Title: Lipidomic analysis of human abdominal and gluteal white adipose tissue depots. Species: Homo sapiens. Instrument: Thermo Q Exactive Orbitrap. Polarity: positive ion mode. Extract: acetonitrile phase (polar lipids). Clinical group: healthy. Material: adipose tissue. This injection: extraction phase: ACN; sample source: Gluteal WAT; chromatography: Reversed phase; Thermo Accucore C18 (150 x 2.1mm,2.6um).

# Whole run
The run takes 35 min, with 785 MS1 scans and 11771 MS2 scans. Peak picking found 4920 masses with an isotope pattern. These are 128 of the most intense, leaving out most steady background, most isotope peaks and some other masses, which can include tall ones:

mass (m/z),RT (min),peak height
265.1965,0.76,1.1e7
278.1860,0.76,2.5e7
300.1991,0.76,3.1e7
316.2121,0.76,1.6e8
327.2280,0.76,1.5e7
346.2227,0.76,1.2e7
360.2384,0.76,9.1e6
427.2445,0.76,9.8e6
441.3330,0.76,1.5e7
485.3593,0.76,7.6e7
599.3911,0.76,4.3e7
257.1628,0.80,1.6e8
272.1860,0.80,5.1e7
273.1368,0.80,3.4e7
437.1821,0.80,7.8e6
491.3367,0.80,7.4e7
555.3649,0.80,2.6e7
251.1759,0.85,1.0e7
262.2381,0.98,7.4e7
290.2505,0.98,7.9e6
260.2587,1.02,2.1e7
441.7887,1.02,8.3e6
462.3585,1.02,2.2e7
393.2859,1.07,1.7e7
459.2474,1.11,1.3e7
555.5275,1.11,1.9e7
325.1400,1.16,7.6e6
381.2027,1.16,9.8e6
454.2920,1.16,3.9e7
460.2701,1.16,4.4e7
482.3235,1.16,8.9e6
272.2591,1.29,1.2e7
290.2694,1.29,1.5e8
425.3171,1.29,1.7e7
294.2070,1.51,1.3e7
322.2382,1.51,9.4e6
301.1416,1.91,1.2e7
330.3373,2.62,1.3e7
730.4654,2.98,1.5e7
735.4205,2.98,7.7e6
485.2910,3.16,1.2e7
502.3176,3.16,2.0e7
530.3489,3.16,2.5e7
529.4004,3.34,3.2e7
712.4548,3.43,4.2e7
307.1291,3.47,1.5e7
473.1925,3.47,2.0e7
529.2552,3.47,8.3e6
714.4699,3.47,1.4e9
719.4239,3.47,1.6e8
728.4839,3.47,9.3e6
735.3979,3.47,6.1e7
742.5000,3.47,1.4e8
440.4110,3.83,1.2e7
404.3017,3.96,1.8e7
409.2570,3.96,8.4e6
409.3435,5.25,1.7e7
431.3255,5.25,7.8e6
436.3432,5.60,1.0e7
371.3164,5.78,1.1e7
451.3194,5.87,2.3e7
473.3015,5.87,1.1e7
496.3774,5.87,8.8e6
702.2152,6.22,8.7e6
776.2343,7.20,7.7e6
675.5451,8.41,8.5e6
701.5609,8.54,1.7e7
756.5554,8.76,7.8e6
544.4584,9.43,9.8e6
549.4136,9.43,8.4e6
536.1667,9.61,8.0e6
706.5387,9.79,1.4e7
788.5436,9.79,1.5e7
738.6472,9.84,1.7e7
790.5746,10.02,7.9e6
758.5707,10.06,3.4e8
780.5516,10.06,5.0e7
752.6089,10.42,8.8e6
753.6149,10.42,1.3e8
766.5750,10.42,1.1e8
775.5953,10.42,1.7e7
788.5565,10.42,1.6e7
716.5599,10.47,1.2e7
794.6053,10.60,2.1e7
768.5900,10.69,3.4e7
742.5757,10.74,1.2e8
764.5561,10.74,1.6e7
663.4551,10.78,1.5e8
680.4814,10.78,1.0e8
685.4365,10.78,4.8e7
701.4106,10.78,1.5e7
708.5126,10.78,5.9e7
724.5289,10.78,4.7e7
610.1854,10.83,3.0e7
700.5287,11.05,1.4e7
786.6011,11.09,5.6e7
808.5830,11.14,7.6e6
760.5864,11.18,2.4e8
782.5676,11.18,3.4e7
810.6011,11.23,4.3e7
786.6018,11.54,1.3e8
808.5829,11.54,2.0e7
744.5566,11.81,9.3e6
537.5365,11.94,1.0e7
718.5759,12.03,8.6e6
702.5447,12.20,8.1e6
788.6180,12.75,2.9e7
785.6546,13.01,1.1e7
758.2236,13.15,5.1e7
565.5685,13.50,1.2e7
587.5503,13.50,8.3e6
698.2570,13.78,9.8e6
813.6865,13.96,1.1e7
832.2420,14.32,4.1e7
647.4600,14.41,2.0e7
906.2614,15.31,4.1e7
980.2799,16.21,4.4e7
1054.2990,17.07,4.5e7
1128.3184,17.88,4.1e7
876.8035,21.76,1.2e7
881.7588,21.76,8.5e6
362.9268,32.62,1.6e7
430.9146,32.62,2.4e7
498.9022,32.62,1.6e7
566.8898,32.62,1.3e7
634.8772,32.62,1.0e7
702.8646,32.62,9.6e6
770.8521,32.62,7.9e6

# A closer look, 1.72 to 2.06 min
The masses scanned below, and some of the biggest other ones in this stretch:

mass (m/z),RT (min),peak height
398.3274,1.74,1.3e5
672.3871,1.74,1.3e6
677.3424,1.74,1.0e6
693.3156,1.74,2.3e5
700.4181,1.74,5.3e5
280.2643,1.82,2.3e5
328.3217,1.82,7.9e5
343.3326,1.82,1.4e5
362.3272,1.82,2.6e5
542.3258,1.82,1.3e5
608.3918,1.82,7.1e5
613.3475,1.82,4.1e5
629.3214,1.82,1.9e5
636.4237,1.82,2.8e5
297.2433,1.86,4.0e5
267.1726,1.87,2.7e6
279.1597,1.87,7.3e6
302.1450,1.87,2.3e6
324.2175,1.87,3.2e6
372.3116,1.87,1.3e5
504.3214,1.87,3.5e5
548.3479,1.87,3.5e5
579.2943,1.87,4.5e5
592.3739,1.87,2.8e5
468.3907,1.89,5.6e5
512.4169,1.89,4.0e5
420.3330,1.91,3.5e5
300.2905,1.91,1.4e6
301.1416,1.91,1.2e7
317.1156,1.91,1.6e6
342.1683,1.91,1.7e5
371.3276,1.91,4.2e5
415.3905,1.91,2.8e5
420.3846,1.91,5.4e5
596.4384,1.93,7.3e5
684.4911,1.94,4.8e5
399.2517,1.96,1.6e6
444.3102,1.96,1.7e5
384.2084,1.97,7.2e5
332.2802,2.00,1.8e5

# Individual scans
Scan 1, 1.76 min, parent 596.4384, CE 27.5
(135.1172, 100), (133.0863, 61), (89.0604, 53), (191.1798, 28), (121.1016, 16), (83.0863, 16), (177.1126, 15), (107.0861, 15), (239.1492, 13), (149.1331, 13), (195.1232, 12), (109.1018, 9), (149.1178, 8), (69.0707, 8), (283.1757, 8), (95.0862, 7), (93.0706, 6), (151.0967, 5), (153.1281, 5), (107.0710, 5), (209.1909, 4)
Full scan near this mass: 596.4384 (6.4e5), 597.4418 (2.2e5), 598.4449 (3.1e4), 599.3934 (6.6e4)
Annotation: Ion formula probably C30H62NO10+.
Peaks:
69.0707 = C5H9+
83.0863 = C6H11+
89.0604 = C4H9O2+
93.0706 = C7H9+
95.0862 = C7H11+
107.0710 = C4H11O3+
107.0861 = C8H11+
109.1018 = C8H13+
121.1016 = C9H13+
133.0863 = C6H13O3+
135.1172 = C10H15+
149.1178 = C7H17O3+
149.1331 = C11H17+
151.0967 = C6H15O4+
153.1281 = C10H17O+
177.1126 = C8H17O4+
191.1798 = C14H23+
195.1232 = C8H19O5+
209.1909 = C14H25O+
239.1492 = C10H23O6+
283.1757 = C12H27O7+

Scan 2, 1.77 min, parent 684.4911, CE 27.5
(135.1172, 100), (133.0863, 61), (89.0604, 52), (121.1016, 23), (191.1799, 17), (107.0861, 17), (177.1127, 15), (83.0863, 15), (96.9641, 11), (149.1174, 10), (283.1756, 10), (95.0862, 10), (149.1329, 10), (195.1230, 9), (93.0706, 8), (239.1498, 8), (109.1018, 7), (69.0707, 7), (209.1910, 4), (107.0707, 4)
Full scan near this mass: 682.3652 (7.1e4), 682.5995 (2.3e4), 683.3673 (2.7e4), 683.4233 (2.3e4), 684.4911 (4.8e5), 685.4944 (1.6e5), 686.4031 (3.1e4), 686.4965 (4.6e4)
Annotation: Likely formula C34H66O12 ([M+NH4]+, ion C34H70NO12+).
Peaks:
69.0707 = C5H9+
83.0863 = C6H11+
89.0604 = C4H9O2+
93.0706 = C7H9+
95.0862 = C7H11+
107.0707 = C4H11O3+
107.0861 = C8H11+
109.1018 = C8H13+
121.1016 = C9H13+
133.0863 = C6H13O3+
135.1172 = C10H15+
149.1174 = C7H17O3+
149.1329 = C11H17+
177.1127 = C8H17O4+
191.1799 = C14H23+
195.1230 = C8H19O5+
209.1910 = C14H25O+
239.1498 = C10H23O6+
283.1756 = C12H27O7+
Candidates for C34H66O12 [M+NH4]+, with the chance of each:
CC(C)CC(C)(C#CC(C)(CC(C)C)OCCOCCOCCOCCOCCO)OCCOCCOCCOCCOCCO (35%)
other (65%)

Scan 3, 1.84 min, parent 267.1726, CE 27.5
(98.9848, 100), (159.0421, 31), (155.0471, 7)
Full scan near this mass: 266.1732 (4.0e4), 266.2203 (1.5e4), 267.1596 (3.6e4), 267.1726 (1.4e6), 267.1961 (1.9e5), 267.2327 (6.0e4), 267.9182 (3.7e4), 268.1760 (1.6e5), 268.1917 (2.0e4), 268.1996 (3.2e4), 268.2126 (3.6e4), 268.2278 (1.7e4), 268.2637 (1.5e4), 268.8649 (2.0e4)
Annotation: [M+H]+ of C12H27O4P, probably Tributyl phosphate, CCCCOP(=O)(OCCCC)OCCCC. Class: Organic phosphoric acids and derivatives.
Peaks:
98.9848 = H4O4P+
155.0471 = C4H12O4P+
Candidates for C12H27O4P [M+H]+, with the chance of each:
Tributyl phosphate, CCCCOP(=O)(OCCCC)OCCCC (82%)
Triisobutyl phosphate, CC(C)COP(=O)(OCC(C)C)OCC(C)C (4%)
other (14%)

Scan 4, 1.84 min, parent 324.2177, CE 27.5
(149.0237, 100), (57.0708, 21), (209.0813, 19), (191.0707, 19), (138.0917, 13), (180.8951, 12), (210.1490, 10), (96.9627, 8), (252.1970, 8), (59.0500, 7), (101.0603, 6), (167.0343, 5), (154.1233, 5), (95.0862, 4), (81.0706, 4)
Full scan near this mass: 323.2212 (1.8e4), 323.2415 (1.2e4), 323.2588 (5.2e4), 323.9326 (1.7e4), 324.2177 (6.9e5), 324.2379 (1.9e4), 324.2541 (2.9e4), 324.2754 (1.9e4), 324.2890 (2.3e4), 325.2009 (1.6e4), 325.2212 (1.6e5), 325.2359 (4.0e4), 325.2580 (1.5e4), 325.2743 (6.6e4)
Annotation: Likely formula C18H26O4 ([M+NH4]+, ion C18H30NO4+). Class: Benzene and substituted derivatives.
Peaks:
57.0708 = C4H9+
59.0500 = C3H7O+
81.0706 = C6H9+
95.0862 = C7H11+
101.0603 = C5H9O2+
149.0237 = C8H5O3+
154.1233 = C9H16NO+
167.0343 = C8H7O4+
209.0813 = C11H13O4+
210.1490 = C12H20NO2+
252.1970 = C15H26NO2+ (loss of C3H4O2)

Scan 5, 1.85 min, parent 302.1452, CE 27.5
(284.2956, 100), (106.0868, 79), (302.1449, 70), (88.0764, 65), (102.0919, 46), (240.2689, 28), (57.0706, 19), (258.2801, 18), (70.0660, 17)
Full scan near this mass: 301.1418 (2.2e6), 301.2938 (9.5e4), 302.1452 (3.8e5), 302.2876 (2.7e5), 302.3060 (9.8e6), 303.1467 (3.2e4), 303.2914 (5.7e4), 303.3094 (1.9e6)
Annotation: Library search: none. No confident formula. Low-mass fragments fit 106.0868 C4H12NO2+, 102.0919 C5H12NO+, 88.0764 C4H10NO+. The spectrum may be mixed.

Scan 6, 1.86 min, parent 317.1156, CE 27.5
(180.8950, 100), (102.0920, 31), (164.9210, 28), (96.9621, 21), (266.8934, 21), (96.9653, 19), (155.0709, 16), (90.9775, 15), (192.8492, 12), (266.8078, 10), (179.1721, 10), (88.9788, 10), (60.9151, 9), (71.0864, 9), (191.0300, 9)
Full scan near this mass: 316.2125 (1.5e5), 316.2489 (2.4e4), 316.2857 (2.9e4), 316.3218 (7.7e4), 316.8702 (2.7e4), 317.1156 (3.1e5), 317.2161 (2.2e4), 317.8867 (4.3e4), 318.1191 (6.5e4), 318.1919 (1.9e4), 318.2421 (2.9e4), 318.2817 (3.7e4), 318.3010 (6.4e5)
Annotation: Ion formula C16H22KO4+; adduct and structure open. This ion alone may not settle the call. Some main peaks are unassigned, so the spectrum may be mixed.

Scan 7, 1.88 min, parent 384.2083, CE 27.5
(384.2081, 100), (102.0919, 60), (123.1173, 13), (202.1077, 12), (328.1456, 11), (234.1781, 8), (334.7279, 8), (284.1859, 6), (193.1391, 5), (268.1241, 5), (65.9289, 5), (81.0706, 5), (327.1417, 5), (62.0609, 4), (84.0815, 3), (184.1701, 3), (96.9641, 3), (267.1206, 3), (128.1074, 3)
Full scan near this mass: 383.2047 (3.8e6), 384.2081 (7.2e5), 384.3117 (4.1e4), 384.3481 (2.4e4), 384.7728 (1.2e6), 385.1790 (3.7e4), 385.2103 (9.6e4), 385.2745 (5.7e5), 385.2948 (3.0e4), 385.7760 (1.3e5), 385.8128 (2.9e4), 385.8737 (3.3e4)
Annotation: Ion formula C18H32NaO7+; adduct and structure open. What was isolated is the M+1 isotope of that ion.

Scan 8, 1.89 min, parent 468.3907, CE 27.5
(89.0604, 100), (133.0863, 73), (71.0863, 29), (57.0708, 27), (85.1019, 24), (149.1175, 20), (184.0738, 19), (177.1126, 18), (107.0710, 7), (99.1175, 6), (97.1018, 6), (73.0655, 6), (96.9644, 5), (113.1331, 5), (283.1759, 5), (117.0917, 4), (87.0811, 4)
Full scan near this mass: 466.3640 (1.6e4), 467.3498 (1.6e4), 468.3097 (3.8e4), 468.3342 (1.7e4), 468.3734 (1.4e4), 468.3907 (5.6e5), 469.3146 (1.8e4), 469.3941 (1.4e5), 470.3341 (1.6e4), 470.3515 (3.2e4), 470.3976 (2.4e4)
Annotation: [M+NH4]+ of C24H50O7; a weak lead is Hexaethylene glycol monododecyl ether, CCCCCCCCCCCCOCCOCCOCCOCCOCCOCCO or something close to it. Class: Organooxygen compounds.
Peaks:
57.0708 = C4H9+
71.0863 = C5H11+
73.0655 = C4H9O+
85.1019 = C6H13+
87.0811 = C5H11O+
97.1018 = C7H13+
99.1175 = C7H15+
107.0710 = C4H11O3+
113.1331 = C8H17+
117.0917 = C6H13O2+
149.1175 = C7H17O3+
283.1759 = C12H27O7+

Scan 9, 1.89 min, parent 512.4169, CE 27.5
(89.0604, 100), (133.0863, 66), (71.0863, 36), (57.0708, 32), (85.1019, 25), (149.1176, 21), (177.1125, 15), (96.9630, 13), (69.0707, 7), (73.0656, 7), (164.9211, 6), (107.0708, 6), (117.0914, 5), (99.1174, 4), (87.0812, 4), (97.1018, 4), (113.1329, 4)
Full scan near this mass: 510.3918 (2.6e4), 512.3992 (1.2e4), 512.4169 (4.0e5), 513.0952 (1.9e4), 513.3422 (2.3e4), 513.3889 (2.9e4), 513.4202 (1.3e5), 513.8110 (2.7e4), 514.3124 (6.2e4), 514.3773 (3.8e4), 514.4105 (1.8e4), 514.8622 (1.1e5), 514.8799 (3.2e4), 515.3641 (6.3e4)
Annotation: [M+NH4]+ of C26H54O8; a weak lead is Dodecylheptaglycol, CCCCCCCCCCCCOCCOCCOCCOCCOCCOCCOCCO or something close to it. Class: Organooxygen compounds.
Peaks:
57.0708 = C4H9+
69.0707 = C5H9+
71.0863 = C5H11+
73.0656 = C4H9O+
85.1019 = C6H13+
87.0812 = C5H11O+
89.0604 = C4H9O2+
97.1018 = C7H13+
99.1174 = C7H15+
107.0708 = C4H11O3+
113.1329 = C8H17+
117.0914 = C6H13O2+
133.0863 = C6H13O3+
149.1176 = C7H17O3+
177.1125 = C8H17O4+
Candidates for C26H54O8 [M+NH4]+, with the chance of each:
Dodecylheptaglycol, CCCCCCCCCCCCOCCOCCOCCOCCOCCOCCOCCO (32%)
other (68%)

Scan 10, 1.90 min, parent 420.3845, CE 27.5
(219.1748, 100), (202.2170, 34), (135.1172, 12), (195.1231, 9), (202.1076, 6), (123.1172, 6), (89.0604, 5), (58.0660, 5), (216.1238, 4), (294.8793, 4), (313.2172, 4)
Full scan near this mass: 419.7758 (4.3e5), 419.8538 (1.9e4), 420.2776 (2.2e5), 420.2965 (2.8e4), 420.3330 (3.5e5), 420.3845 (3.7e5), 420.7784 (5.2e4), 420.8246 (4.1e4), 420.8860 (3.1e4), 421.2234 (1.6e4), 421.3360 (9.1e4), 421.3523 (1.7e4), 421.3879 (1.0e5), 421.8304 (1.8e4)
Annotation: Ion formula C27H50NO2+; adduct and structure open. Class: Benzene and substituted derivatives.
Peaks:
58.0660 = C3H8N+
123.1172 = C9H15+
135.1172 = C10H15+
202.2170 = C12H28NO+
219.1748 = C15H23O+
Candidates for C27H50NO2 [M]+, with the chance of each:
CCCCCCCCCOC[N+](C)(C)Cc1cc(C(C)(C)C)c(O)c(C(C)(C)C)c1 (18%)
other (82%)

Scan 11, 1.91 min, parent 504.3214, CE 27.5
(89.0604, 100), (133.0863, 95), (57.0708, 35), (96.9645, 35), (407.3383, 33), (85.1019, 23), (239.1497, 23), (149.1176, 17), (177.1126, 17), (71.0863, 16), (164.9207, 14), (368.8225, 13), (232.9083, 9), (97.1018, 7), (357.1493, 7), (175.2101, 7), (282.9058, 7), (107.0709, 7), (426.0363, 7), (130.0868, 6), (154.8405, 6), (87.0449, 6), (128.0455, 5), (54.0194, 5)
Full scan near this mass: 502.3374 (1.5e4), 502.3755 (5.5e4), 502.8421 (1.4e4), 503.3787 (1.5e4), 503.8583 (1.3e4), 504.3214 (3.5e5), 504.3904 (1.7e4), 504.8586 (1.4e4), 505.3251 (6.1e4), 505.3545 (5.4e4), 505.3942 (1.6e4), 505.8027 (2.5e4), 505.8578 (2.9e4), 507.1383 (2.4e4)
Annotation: [M+NH4]+ of C22H46O9S; a weak lead is C12-alkyl-5-ethoxy-sulfate, CCCCCCCCCCCCOCCOCCOCCOCCOCCOS(=O)(=O)O or something close to it.
Peaks:
57.0708 = C4H9+
71.0863 = C5H11+
85.1019 = C6H13+
87.0449 = C4H7O2+
89.0604 = C4H9O2+
97.1018 = C7H13+
107.0709 = C4H11O3+
133.0863 = C6H13O3+
149.1176 = C7H17O3+
177.1126 = C8H17O4+
239.1497 = C10H23O6+
407.3383 = C22H47O6+ (loss of H3NO3S)

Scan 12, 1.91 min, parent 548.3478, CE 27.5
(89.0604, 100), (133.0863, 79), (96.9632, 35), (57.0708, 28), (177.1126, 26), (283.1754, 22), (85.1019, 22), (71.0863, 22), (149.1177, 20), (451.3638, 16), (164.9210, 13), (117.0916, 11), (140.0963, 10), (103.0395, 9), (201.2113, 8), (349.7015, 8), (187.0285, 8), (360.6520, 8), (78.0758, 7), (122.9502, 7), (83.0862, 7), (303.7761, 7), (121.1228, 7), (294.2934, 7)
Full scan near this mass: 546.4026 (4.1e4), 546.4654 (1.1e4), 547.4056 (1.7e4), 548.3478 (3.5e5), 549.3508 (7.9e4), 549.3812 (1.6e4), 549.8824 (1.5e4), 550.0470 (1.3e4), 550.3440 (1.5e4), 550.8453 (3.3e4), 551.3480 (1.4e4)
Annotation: [M+NH4]+ of C24H50O10S; a weak lead is CCCCCCCCCCCCOCCOCCOCCOCCOCCOCCOS(=O)(=O)O or something close to it.
Peaks:
57.0708 = C4H9+
71.0863 = C5H11+
83.0862 = C6H11+
85.1019 = C6H13+
89.0604 = C4H9O2+
103.0395 = C4H7O3+
117.0916 = C6H13O2+
133.0863 = C6H13O3+
149.1177 = C7H17O3+
177.1126 = C8H17O4+
187.0285 = C4H11O6S+
283.1754 = C12H27O7+
451.3638 = C24H51O7+ (loss of H3NO3S)

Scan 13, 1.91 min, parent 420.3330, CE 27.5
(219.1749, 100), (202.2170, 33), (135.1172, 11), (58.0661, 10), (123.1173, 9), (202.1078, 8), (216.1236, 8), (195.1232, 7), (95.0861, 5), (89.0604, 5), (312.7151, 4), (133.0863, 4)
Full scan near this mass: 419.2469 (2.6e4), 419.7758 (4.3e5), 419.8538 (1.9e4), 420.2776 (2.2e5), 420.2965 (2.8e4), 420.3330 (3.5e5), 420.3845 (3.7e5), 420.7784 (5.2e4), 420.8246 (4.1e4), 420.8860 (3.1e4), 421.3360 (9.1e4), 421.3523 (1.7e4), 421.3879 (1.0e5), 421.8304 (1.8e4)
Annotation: Ion formula C22H46NO6+; adduct and structure open. This scan alone may not settle the call. The spectrum may be mixed.
Peaks:
95.0861 = C7H11+
123.1173 = C9H15+
135.1172 = C10H15+
195.1232 = C8H19O5+
202.1078 = C9H16NO4+
202.2170 = C12H28NO+
216.1236 = C10H18NO4+
219.1749 = C15H23O+

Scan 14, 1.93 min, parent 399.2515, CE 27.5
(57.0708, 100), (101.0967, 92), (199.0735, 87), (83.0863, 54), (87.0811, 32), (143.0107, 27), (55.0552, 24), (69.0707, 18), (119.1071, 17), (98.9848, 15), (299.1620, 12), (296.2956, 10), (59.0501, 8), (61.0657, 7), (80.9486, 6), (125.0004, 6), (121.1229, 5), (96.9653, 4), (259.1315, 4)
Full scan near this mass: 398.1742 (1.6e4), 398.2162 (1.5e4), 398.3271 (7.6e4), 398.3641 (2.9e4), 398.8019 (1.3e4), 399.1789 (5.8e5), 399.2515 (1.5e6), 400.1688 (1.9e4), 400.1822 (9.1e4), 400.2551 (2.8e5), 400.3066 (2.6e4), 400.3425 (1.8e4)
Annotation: [M+H]+ of C18H39O7P, probably Tri(butoxyethyl)phosphate, CCCCOCCOP(=O)(OCCOCCCC)OCCOCCCC. Class: Organic phosphoric acids and derivatives.
Peaks:
55.0552 = C4H7+
57.0708 = C4H9+ from *CCCC
59.0501 = C3H7O+
61.0657 = C3H9O+
69.0707 = C5H9+
83.0863 = C6H11+
87.0811 = C5H11O+ from *COCCCC
98.9848 = H4O4P+
101.0967 = C6H13O+ from *CCOCCCC
119.1071 = C6H15O2+ from *OCCOCCCC
125.0004 = C2H6O4P+
143.0107 = C2H8O5P+
199.0735 = C6H16O5P+
259.1315 = C9H24O6P+
299.1620 = C12H28O6P+ from *OP(=O)(OCCOCCCC)OCCOCCCC
Candidates for C18H39O7P [M+H]+, with the chance of each:
Tri(butoxyethyl)phosphate, CCCCOCCOP(=O)(OCCOCCCC)OCCOCCCC (84%)
other (16%)

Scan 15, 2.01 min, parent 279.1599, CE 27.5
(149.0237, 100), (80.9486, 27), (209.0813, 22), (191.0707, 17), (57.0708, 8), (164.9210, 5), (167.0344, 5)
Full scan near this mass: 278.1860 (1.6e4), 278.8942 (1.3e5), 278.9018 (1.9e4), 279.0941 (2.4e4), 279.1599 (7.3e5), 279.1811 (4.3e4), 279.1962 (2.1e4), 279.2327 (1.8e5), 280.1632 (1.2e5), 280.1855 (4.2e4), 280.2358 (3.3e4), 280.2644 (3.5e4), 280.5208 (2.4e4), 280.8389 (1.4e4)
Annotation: Appears at about the same time as scan 6, and together they fit one molecule, C16H22O4, as [M+K]+ there and [M+H]+ here. That would make the ion C16H23O4+.
Peaks:
57.0708 = C4H9+
149.0237 = C8H5O3+
167.0344 = C8H7O4+
191.0707 = C11H11O3+ (loss of C5H12O)
209.0813 = C11H13O4+ (loss of C5H10)
Candidates for C16H22O4 [M+H]+, with the chance of each:
2-O-pentan-2-yl 1-O-propyl benzene-1,2-dicarboxylate, CCCOC(=O)c1ccccc1C(=O)OC(C)CCC (6%)
Dibutyl phthalate, CCCCOC(=O)c1ccccc1C(=O)OCCCC (4%)
Diisobutyl phthalate, CC(C)COC(=O)c1ccccc1C(=O)OCC(C)C (3%)
other (87%)

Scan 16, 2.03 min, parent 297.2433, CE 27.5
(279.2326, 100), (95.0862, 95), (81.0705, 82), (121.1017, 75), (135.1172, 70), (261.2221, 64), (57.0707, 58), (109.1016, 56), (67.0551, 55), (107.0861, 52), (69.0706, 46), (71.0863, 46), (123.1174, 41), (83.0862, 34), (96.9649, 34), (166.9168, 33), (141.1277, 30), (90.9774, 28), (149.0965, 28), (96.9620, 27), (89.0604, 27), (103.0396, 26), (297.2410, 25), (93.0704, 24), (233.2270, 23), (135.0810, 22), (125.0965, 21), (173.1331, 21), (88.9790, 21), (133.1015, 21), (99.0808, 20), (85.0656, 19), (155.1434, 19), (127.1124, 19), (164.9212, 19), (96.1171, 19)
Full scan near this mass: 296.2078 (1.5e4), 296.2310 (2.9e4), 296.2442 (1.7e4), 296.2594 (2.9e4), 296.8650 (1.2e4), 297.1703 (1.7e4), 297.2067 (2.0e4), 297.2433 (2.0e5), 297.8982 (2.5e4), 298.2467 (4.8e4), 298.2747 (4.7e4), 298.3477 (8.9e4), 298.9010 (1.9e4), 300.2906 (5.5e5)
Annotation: Ion formula C18H33O3+; adduct and structure open.
Peaks:
57.0707 = C4H9+
67.0551 = C5H7+
69.0706 = C5H9+
71.0863 = C5H11+
81.0705 = C6H9+
83.0862 = C6H11+
85.0656 = C5H9O+
93.0704 = C7H9+
95.0862 = C7H11+
99.0808 = C6H11O+
103.0396 = C4H7O3+
107.0861 = C8H11+
109.1016 = C8H13+
121.1017 = C9H13+
123.1174 = C9H15+
125.0965 = C8H13O+
127.1124 = C8H15O+
133.1015 = C10H13+
135.0810 = C9H11O+
135.1172 = C10H15+
141.1277 = C9H17O+
149.0965 = C10H13O+
155.1434 = C10H19O+
233.2270 = C17H29+ (loss of CH2O2 + H2O)
261.2221 = C18H29O+ (loss of 2 H2O)
279.2326 = C18H31O2+ (loss of H2O)
297.2410 = precursor

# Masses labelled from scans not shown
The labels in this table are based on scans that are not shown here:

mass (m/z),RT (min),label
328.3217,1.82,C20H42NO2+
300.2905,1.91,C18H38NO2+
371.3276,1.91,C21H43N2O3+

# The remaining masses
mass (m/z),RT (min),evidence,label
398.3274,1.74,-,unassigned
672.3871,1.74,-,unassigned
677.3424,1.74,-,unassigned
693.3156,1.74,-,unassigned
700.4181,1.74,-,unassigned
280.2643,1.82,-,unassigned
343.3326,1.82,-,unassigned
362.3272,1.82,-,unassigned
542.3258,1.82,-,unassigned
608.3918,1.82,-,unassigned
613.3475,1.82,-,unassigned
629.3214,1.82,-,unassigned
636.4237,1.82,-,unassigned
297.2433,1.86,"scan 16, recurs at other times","C18H33O3+ (perhaps background, or a peak's tail)"
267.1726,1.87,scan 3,"likely Tributyl phosphate, C12H27O4P [M+H]+, usually a lab contaminant"
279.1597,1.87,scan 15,probably C16H22O4 [M+H]+
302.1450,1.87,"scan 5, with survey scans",probably an isotope peak of 301.1416
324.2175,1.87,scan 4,probably C18H26O4 [M+NH4]+
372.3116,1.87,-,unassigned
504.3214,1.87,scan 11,"tentatively C12-alkyl-5-ethoxy-sulfate or an isomer, C22H46O9S [M+NH4]+, usually a lab contaminant"
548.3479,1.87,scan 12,"tentatively CCCCCCCCCCCCOCCOCCOCCOCCOCCOCCOS(=O)(=O)O or an isomer, C24H50O10S [M+NH4]+, usually a lab contaminant"
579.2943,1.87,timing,probably [2M+Na]+ of the molecule that gives 279.1597 (C16H22O4)
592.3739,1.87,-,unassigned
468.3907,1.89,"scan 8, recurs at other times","tentatively Hexaethylene glycol monododecyl ether or an isomer, C24H50O7 [M+NH4]+, usually a lab contaminant (perhaps background, or a peak's tail)"
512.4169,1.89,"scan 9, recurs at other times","tentatively Dodecylheptaglycol or an isomer, C26H54O8 [M+NH4]+, usually a lab contaminant (perhaps background, or a peak's tail)"
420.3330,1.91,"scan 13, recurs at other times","probably C22H46NO6+ (the spectrum may be mixed) (perhaps background, or a peak's tail)"
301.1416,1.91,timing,probably [M+Na]+ of the molecule that gives 317.1156 (C16H22O4)
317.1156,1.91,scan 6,"probably C16H22KO4+ (the spectrum may be mixed), which with 301.1416 fits [M+K]+ of C16H22O4"
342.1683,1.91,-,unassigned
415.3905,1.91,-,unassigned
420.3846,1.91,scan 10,C27H50NO2+
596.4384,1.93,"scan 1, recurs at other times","tentatively C30H62NO10+ (perhaps background, or a peak's tail)"
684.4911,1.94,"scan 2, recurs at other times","probably C34H66O12 [M+NH4]+ (perhaps background, or a peak's tail)"
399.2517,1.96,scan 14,"likely Tri(butoxyethyl)phosphate, C18H39O7P [M+H]+, usually a lab contaminant"
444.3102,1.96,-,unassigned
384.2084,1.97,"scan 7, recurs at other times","perhaps an isotope peak of C18H32NaO7+ (perhaps background, or a peak's tail)"
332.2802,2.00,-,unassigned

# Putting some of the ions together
- At 1.87 min, 2 masses probably come from one molecule, C16H22O4: 279.1597 [M+H]+ and 579.2943 [2M+Na]+.
- At 1.91 min, 2 masses probably come from one molecule, C16H22O4: 317.1156 [M+K]+ and 301.1416 [M+Na]+.